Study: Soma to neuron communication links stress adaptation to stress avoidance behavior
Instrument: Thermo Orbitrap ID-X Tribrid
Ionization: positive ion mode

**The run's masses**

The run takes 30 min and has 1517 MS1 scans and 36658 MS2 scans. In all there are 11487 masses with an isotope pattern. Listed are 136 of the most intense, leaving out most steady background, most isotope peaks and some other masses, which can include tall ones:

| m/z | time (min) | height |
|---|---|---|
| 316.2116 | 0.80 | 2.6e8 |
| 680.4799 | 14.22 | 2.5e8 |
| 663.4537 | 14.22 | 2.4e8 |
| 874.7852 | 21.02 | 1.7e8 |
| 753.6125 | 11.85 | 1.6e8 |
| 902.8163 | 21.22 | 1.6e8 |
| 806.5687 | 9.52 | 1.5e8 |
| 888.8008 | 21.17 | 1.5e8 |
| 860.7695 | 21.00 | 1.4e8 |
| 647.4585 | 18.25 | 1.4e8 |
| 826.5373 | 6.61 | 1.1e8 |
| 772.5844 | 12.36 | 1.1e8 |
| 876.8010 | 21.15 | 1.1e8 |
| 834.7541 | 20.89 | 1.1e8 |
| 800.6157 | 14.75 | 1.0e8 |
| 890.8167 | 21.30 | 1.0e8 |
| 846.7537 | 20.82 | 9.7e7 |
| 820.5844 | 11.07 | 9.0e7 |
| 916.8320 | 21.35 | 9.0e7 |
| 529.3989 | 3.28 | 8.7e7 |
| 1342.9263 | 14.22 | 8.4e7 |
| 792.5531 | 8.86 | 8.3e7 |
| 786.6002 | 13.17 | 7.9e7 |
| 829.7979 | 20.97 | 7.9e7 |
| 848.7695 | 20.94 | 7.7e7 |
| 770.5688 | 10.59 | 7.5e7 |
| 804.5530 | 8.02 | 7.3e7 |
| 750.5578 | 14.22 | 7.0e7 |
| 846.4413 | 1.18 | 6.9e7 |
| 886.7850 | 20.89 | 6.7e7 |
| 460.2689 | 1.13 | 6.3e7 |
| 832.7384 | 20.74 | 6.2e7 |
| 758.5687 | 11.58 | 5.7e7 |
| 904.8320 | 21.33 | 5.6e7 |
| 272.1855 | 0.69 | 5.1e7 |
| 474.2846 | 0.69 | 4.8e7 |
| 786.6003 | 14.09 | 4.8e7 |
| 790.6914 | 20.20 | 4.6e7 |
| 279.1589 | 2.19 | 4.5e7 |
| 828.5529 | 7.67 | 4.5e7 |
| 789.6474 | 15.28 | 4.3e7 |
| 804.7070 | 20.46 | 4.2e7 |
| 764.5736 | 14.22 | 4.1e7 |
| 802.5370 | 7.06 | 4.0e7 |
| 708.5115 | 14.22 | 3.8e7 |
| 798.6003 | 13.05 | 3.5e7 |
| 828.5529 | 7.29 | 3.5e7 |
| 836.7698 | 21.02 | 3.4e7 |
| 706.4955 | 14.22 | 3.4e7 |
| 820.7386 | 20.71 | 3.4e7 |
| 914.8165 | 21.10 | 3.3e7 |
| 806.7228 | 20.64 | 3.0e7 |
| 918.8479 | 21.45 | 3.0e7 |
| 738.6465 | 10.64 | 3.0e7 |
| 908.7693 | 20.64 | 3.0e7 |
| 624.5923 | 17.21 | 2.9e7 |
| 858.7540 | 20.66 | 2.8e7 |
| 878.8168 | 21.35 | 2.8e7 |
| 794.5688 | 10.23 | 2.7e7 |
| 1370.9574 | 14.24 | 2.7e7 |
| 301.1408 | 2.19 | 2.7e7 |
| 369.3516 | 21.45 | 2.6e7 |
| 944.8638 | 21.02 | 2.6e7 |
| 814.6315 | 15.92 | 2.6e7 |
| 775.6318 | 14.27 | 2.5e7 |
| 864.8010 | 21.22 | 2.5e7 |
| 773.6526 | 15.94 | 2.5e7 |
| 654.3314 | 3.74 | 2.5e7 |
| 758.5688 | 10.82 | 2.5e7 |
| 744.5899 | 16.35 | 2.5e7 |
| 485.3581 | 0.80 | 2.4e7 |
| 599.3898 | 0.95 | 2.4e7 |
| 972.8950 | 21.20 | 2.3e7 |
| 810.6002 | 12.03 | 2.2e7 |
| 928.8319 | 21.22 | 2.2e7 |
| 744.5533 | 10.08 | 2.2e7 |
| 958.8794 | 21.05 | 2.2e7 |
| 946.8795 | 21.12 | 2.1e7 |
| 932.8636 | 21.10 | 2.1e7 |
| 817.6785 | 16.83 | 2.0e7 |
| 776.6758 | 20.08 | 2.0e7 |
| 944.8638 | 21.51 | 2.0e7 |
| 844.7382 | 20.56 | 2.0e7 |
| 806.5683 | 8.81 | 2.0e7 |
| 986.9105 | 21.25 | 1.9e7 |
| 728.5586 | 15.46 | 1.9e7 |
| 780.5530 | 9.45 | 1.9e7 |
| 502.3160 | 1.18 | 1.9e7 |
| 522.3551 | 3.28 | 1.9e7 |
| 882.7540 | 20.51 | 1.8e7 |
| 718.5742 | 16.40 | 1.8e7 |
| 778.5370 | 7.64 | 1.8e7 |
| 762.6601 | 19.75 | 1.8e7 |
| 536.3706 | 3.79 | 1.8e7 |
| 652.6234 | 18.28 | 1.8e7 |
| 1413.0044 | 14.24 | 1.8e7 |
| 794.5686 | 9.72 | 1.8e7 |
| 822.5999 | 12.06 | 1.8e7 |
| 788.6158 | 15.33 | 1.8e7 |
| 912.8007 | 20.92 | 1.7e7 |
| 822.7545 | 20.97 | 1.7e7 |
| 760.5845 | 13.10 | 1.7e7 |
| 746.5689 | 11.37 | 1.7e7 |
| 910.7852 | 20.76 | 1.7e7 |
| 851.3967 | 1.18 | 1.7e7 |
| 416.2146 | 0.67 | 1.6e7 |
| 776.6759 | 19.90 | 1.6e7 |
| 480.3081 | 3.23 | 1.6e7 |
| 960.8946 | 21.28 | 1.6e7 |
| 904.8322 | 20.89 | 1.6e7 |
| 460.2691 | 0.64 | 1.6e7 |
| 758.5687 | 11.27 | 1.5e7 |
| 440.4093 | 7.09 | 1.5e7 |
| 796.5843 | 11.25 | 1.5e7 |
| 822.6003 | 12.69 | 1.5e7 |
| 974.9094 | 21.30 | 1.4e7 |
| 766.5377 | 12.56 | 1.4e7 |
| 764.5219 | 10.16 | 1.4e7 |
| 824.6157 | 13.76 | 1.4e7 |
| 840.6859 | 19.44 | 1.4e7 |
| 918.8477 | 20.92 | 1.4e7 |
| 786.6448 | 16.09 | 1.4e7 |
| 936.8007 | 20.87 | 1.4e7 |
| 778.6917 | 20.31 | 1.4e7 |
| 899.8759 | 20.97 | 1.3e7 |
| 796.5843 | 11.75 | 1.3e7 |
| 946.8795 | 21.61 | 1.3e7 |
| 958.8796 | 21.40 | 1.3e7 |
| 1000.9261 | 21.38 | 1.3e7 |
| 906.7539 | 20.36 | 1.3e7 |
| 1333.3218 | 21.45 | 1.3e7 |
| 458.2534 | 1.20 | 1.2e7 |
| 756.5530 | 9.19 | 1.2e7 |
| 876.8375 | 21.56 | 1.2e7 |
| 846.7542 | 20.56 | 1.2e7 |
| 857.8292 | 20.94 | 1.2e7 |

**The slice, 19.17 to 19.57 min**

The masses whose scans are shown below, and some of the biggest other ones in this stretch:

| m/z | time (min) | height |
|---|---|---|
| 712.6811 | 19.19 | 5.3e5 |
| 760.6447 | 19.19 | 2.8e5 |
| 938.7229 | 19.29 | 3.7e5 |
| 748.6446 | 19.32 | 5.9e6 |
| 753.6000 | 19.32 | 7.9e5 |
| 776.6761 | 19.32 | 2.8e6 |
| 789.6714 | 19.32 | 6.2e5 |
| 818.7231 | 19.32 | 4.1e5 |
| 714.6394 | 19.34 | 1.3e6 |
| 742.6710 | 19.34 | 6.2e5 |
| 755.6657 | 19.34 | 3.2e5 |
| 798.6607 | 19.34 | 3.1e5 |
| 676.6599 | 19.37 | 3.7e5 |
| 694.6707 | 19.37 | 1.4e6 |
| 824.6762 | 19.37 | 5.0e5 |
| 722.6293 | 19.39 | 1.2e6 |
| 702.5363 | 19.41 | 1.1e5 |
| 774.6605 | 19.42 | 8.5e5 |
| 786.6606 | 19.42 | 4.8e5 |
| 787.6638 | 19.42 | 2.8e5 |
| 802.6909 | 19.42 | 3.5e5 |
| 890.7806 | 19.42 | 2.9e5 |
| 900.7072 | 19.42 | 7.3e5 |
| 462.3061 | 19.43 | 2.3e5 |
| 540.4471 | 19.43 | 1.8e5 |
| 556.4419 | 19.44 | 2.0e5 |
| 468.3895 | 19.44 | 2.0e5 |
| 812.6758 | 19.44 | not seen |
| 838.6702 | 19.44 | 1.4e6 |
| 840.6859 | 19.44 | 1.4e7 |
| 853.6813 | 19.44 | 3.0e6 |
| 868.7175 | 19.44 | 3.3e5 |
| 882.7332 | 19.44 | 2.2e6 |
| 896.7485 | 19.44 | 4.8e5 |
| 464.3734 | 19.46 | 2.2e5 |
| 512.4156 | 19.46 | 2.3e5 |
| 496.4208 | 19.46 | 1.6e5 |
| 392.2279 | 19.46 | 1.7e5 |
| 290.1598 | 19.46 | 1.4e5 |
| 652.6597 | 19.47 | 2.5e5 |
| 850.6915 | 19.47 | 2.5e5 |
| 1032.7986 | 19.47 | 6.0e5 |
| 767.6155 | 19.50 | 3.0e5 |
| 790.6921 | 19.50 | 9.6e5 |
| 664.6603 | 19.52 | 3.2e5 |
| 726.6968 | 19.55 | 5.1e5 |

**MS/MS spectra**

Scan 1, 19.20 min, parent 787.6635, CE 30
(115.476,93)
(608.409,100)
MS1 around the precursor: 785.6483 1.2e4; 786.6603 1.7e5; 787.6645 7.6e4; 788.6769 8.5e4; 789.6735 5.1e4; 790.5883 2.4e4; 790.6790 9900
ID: Tentative composition C49H88NO6+. The selected precursor is its M+1 isotope peak.

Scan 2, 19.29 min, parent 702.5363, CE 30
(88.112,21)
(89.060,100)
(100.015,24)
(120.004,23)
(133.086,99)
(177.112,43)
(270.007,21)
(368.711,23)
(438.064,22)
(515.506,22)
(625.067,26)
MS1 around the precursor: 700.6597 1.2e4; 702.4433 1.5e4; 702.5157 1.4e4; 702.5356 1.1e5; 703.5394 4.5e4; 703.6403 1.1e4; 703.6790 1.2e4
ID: Tentative composition C35H76NO12+. Confidence 0.81. Class: Organooxygen compounds.
Assigned peaks: 89.060: C4H9O2+; 133.086: C6H13O3+; 177.112: C8H17O4+

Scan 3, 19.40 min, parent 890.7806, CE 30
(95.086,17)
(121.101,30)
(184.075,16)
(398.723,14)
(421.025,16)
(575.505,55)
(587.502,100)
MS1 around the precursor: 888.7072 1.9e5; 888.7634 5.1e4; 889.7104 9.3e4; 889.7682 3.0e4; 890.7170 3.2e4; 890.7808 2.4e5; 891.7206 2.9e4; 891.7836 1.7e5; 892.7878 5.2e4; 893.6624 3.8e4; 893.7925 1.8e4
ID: Ion C55H104NO7+, likely [M+NH4]+ of C55H100O7; structure open. Confidence 0.85.
Assigned peaks: 95.086: C7H11+; 121.101: C9H13+; 184.075: C12H10NO+; 587.502: C38H67O4+

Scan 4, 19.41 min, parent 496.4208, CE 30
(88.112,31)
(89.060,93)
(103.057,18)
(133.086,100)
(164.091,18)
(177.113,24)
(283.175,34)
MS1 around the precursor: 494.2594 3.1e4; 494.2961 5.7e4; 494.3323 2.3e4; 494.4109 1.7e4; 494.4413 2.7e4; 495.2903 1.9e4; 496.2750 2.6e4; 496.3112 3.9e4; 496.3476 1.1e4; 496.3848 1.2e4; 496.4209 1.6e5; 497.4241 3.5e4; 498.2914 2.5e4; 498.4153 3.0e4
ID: The ion is C26H58NO7+. Confidence 0.92.
Assigned peaks: 164.091: C6H14NO4+; 283.175: C12H27O7+

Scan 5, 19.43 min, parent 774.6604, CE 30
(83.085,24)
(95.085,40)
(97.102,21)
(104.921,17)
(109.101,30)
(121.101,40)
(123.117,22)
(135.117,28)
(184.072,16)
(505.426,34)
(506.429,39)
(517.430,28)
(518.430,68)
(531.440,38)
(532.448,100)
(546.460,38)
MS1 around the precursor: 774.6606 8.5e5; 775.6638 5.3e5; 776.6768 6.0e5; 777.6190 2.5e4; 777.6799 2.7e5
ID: Ion C48H88NO6+, likely [M+NH4]+ of C48H84O6; structure open. Confidence 0.97. Class: Glycerolipids.
Assigned peaks: 83.085: C6H11+; 95.085: C7H11+; 97.102: C7H13+; 109.101: C8H13+; 121.101: C9H13+; 123.117: C9H15+; 135.117: C10H15+; 531.440: C34H59O4+; 532.448: C34H60O4+•

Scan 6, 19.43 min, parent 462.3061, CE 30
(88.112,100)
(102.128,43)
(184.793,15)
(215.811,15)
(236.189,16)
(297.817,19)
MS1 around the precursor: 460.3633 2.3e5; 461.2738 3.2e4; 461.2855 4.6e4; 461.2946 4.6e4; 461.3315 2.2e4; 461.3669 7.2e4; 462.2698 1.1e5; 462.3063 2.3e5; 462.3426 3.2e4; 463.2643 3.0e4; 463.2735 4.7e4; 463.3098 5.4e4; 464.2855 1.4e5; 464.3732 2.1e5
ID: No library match. No formula scored well. Low-mass fragments fit 102.128 C6H16N+, 88.112 C5H14N+.

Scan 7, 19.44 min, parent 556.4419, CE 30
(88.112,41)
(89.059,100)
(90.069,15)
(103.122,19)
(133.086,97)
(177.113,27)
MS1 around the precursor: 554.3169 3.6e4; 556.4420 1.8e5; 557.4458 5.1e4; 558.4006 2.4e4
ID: The ion is C28H62NO9+. Confidence 1.00.
Assigned peaks: 89.059: C4H9O2+; 133.086: C6H13O3+

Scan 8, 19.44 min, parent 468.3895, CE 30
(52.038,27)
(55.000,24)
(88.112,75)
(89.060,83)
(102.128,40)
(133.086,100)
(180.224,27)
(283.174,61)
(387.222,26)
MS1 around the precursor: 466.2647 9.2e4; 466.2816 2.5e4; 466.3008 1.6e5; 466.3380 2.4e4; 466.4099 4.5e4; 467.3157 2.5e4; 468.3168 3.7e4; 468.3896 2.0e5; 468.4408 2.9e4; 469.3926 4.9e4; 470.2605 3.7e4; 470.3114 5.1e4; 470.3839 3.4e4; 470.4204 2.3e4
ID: Tentative composition C24H54NO7+. Confidence 0.57.
Assigned peaks: 283.174: C12H27O7+

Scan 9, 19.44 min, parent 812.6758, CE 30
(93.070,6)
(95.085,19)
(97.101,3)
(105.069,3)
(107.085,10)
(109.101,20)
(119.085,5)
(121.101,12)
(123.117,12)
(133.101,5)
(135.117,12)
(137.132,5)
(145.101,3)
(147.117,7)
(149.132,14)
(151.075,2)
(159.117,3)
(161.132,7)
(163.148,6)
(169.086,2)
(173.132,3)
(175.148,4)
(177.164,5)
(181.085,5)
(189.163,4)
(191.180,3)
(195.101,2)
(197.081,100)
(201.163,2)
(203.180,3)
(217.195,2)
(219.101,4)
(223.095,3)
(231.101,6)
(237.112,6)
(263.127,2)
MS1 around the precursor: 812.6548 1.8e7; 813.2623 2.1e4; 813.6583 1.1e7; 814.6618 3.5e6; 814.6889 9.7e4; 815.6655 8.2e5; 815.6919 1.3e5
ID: Ion C51H90NO6+, likely [M+NH4]+ of C51H86O6; structure open. Confidence 0.90.
Assigned peaks: 93.070: C7H9+; 95.085: C7H11+; 107.085: C8H11+; 109.101: C8H13+; 119.085: C9H11+; 121.101: C9H13+; 123.117: C9H15+; 133.101: C10H13+; 135.117: C10H15+; 137.132: C10H17+; 147.117: C11H15+; 149.132: C11H17+; 161.132: C12H17+; 163.148: C12H19+; 175.148: C13H19+; 177.164: C13H21+; 181.085: C10H13O3+; 189.163: C14H21+; 197.081: C10H13O4+; 231.101: C14H15O3+; 237.112: C13H17O4+

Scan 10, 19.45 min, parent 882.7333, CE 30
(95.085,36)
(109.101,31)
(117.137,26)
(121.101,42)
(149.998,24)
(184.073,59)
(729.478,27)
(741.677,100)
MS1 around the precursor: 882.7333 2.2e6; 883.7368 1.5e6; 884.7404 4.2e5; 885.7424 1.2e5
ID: [M+H]+ of PC O-44:3, C52H100NO7P (rule-based lipid annotation).
Assigned peaks: 95.085: C7H11+; 109.101: C8H13+; 121.101: C9H13+; 184.073: C5H15NO4P+

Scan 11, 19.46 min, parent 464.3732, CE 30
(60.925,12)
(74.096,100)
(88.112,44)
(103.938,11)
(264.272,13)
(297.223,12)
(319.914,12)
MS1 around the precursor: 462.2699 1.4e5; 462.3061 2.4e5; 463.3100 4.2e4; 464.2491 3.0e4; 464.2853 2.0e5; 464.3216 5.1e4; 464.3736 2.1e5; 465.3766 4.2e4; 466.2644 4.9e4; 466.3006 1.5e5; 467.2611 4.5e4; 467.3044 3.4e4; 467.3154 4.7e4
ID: Tentative composition C28H50NO4+. Confidence 0.62. The spectrum may be mixed.
Assigned peaks: 74.096: C4H12N+; 88.112: C5H14N+

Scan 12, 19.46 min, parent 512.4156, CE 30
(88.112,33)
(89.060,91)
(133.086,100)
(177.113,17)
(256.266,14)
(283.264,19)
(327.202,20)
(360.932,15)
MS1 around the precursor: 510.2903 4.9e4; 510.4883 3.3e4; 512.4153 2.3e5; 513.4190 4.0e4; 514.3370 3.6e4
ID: The ion is C26H58NO8+. Confidence 0.99.
Assigned peaks: 89.060: C4H9O2+; 133.086: C6H13O3+

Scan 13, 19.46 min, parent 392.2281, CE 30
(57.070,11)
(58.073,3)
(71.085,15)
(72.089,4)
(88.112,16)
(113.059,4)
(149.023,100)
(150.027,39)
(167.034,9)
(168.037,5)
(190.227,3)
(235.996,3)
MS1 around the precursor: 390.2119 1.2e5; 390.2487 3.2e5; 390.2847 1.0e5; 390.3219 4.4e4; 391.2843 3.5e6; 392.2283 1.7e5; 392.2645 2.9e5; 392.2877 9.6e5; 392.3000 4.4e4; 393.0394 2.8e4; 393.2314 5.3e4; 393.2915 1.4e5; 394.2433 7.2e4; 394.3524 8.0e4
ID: Tentative composition C18H34NO8+. The call may need more than this one scan. Confidence 0.62. The spectrum may be mixed.
Assigned peaks: 57.070: C4H9+; 71.085: C5H11+; 149.023: C8H5O3+; 167.034: C8H7O4+

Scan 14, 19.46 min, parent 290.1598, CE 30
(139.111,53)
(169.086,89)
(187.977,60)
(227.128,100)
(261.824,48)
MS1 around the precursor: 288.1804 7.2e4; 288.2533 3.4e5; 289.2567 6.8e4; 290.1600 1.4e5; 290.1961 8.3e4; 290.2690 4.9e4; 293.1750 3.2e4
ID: Tentative composition C13H24NO6+. A better scan would help confirm this. Confidence 0.70.
Assigned peaks: 139.111: C9H15O+; 169.086: C9H13O3+; 227.128: C12H19O4+ (loss of CH5NO2)

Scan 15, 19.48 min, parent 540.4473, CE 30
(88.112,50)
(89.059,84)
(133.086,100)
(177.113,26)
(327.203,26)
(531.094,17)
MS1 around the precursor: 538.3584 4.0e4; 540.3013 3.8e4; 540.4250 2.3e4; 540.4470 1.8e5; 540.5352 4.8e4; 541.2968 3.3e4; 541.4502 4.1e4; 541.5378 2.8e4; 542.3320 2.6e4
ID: The ion is C28H62NO8+. Confidence 0.98.

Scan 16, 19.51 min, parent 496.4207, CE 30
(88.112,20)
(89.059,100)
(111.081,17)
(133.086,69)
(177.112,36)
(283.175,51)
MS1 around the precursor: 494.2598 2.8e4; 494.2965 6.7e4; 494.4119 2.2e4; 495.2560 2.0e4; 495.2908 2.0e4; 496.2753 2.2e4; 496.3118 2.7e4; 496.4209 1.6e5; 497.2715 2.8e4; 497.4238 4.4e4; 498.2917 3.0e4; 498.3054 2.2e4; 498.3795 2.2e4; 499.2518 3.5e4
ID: The ion is C26H58NO7+. Confidence 0.92.
Assigned peaks: 111.081: C7H11O+; 283.175: C12H27O7+

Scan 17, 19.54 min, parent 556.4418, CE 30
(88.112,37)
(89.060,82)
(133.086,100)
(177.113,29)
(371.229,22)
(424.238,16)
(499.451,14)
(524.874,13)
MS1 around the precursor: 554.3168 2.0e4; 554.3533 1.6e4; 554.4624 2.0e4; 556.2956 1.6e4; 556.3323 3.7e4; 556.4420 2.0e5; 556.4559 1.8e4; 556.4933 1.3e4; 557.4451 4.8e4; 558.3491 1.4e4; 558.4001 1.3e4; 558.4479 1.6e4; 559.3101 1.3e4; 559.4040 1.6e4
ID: The ion is C28H62NO9+. Confidence 1.00. Class: Organooxygen compounds.
Assigned peaks: 89.060: C4H9O2+; 133.086: C6H13O3+; 177.113: C8H17O4+

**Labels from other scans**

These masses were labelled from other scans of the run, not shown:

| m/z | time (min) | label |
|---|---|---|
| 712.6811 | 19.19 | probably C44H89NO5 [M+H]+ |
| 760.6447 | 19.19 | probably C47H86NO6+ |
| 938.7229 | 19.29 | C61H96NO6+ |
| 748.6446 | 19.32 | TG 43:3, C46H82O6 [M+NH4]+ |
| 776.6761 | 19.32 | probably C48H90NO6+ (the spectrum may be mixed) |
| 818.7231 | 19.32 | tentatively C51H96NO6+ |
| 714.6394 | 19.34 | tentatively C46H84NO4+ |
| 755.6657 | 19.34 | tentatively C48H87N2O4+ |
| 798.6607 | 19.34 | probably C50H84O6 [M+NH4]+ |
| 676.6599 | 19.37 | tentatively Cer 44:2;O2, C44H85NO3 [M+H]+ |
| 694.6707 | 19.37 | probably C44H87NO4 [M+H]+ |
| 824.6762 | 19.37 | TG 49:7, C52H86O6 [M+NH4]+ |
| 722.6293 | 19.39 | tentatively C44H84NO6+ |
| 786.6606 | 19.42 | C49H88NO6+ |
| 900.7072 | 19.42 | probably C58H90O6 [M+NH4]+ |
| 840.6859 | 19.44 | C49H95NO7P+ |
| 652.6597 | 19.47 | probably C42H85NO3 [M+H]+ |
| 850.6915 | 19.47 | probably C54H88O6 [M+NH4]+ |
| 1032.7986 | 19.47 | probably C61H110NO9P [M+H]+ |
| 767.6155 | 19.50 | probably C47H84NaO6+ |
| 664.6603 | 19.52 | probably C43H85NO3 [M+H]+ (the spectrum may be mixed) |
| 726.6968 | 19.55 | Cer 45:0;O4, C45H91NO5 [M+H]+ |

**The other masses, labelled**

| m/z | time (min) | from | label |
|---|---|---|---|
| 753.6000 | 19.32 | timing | probably [M+Na]+ of the molecule that gives 748.6446 (TG 43:3) |
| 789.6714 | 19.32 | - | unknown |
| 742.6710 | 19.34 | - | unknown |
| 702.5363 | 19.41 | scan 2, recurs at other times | tentatively C35H76NO12+ (perhaps background, or a peak's tail) |
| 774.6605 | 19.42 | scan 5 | probably C48H84O6 [M+NH4]+ |
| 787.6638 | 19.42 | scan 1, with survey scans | probably an isotope peak of 786.6606 |
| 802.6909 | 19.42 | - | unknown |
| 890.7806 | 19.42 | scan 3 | probably C55H100O7 [M+NH4]+ |
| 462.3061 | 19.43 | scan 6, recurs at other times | unknown (perhaps background, or a peak's tail) |
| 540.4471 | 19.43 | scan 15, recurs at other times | C28H62NO8+ (perhaps background, or a peak's tail) |
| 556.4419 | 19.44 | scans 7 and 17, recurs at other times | C28H62NO9+ (perhaps background, or a peak's tail) |
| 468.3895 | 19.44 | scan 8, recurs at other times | tentatively C24H54NO7+ (perhaps background, or a peak's tail) |
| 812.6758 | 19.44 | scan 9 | probably C51H86O6 [M+NH4]+ (not in the survey scan, so doubtful) |
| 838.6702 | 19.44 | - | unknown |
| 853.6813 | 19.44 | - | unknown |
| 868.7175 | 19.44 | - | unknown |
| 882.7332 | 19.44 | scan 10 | PC O-44:3, C52H100NO7P [M+H]+ |
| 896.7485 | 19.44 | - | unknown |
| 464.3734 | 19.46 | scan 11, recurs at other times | tentatively C28H50NO4+ (the spectrum may be mixed) (perhaps background, or a peak's tail) |
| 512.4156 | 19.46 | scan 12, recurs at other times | C26H58NO8+ (perhaps background, or a peak's tail) |
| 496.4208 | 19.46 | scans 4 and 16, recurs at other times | C26H58NO7+ (perhaps background, or a peak's tail) |
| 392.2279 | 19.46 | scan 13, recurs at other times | tentatively C18H34NO8+ (the spectrum may be mixed) (perhaps background, or a peak's tail) |
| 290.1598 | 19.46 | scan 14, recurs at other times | tentatively C13H24NO6+ (perhaps background, or a peak's tail) |
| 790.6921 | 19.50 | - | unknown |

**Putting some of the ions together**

- At 19.32 min, 2 masses probably come from one molecule, TG 43:3 (C46H82O6): 748.6446 [M+NH4]+ and 753.6000 [M+Na]+.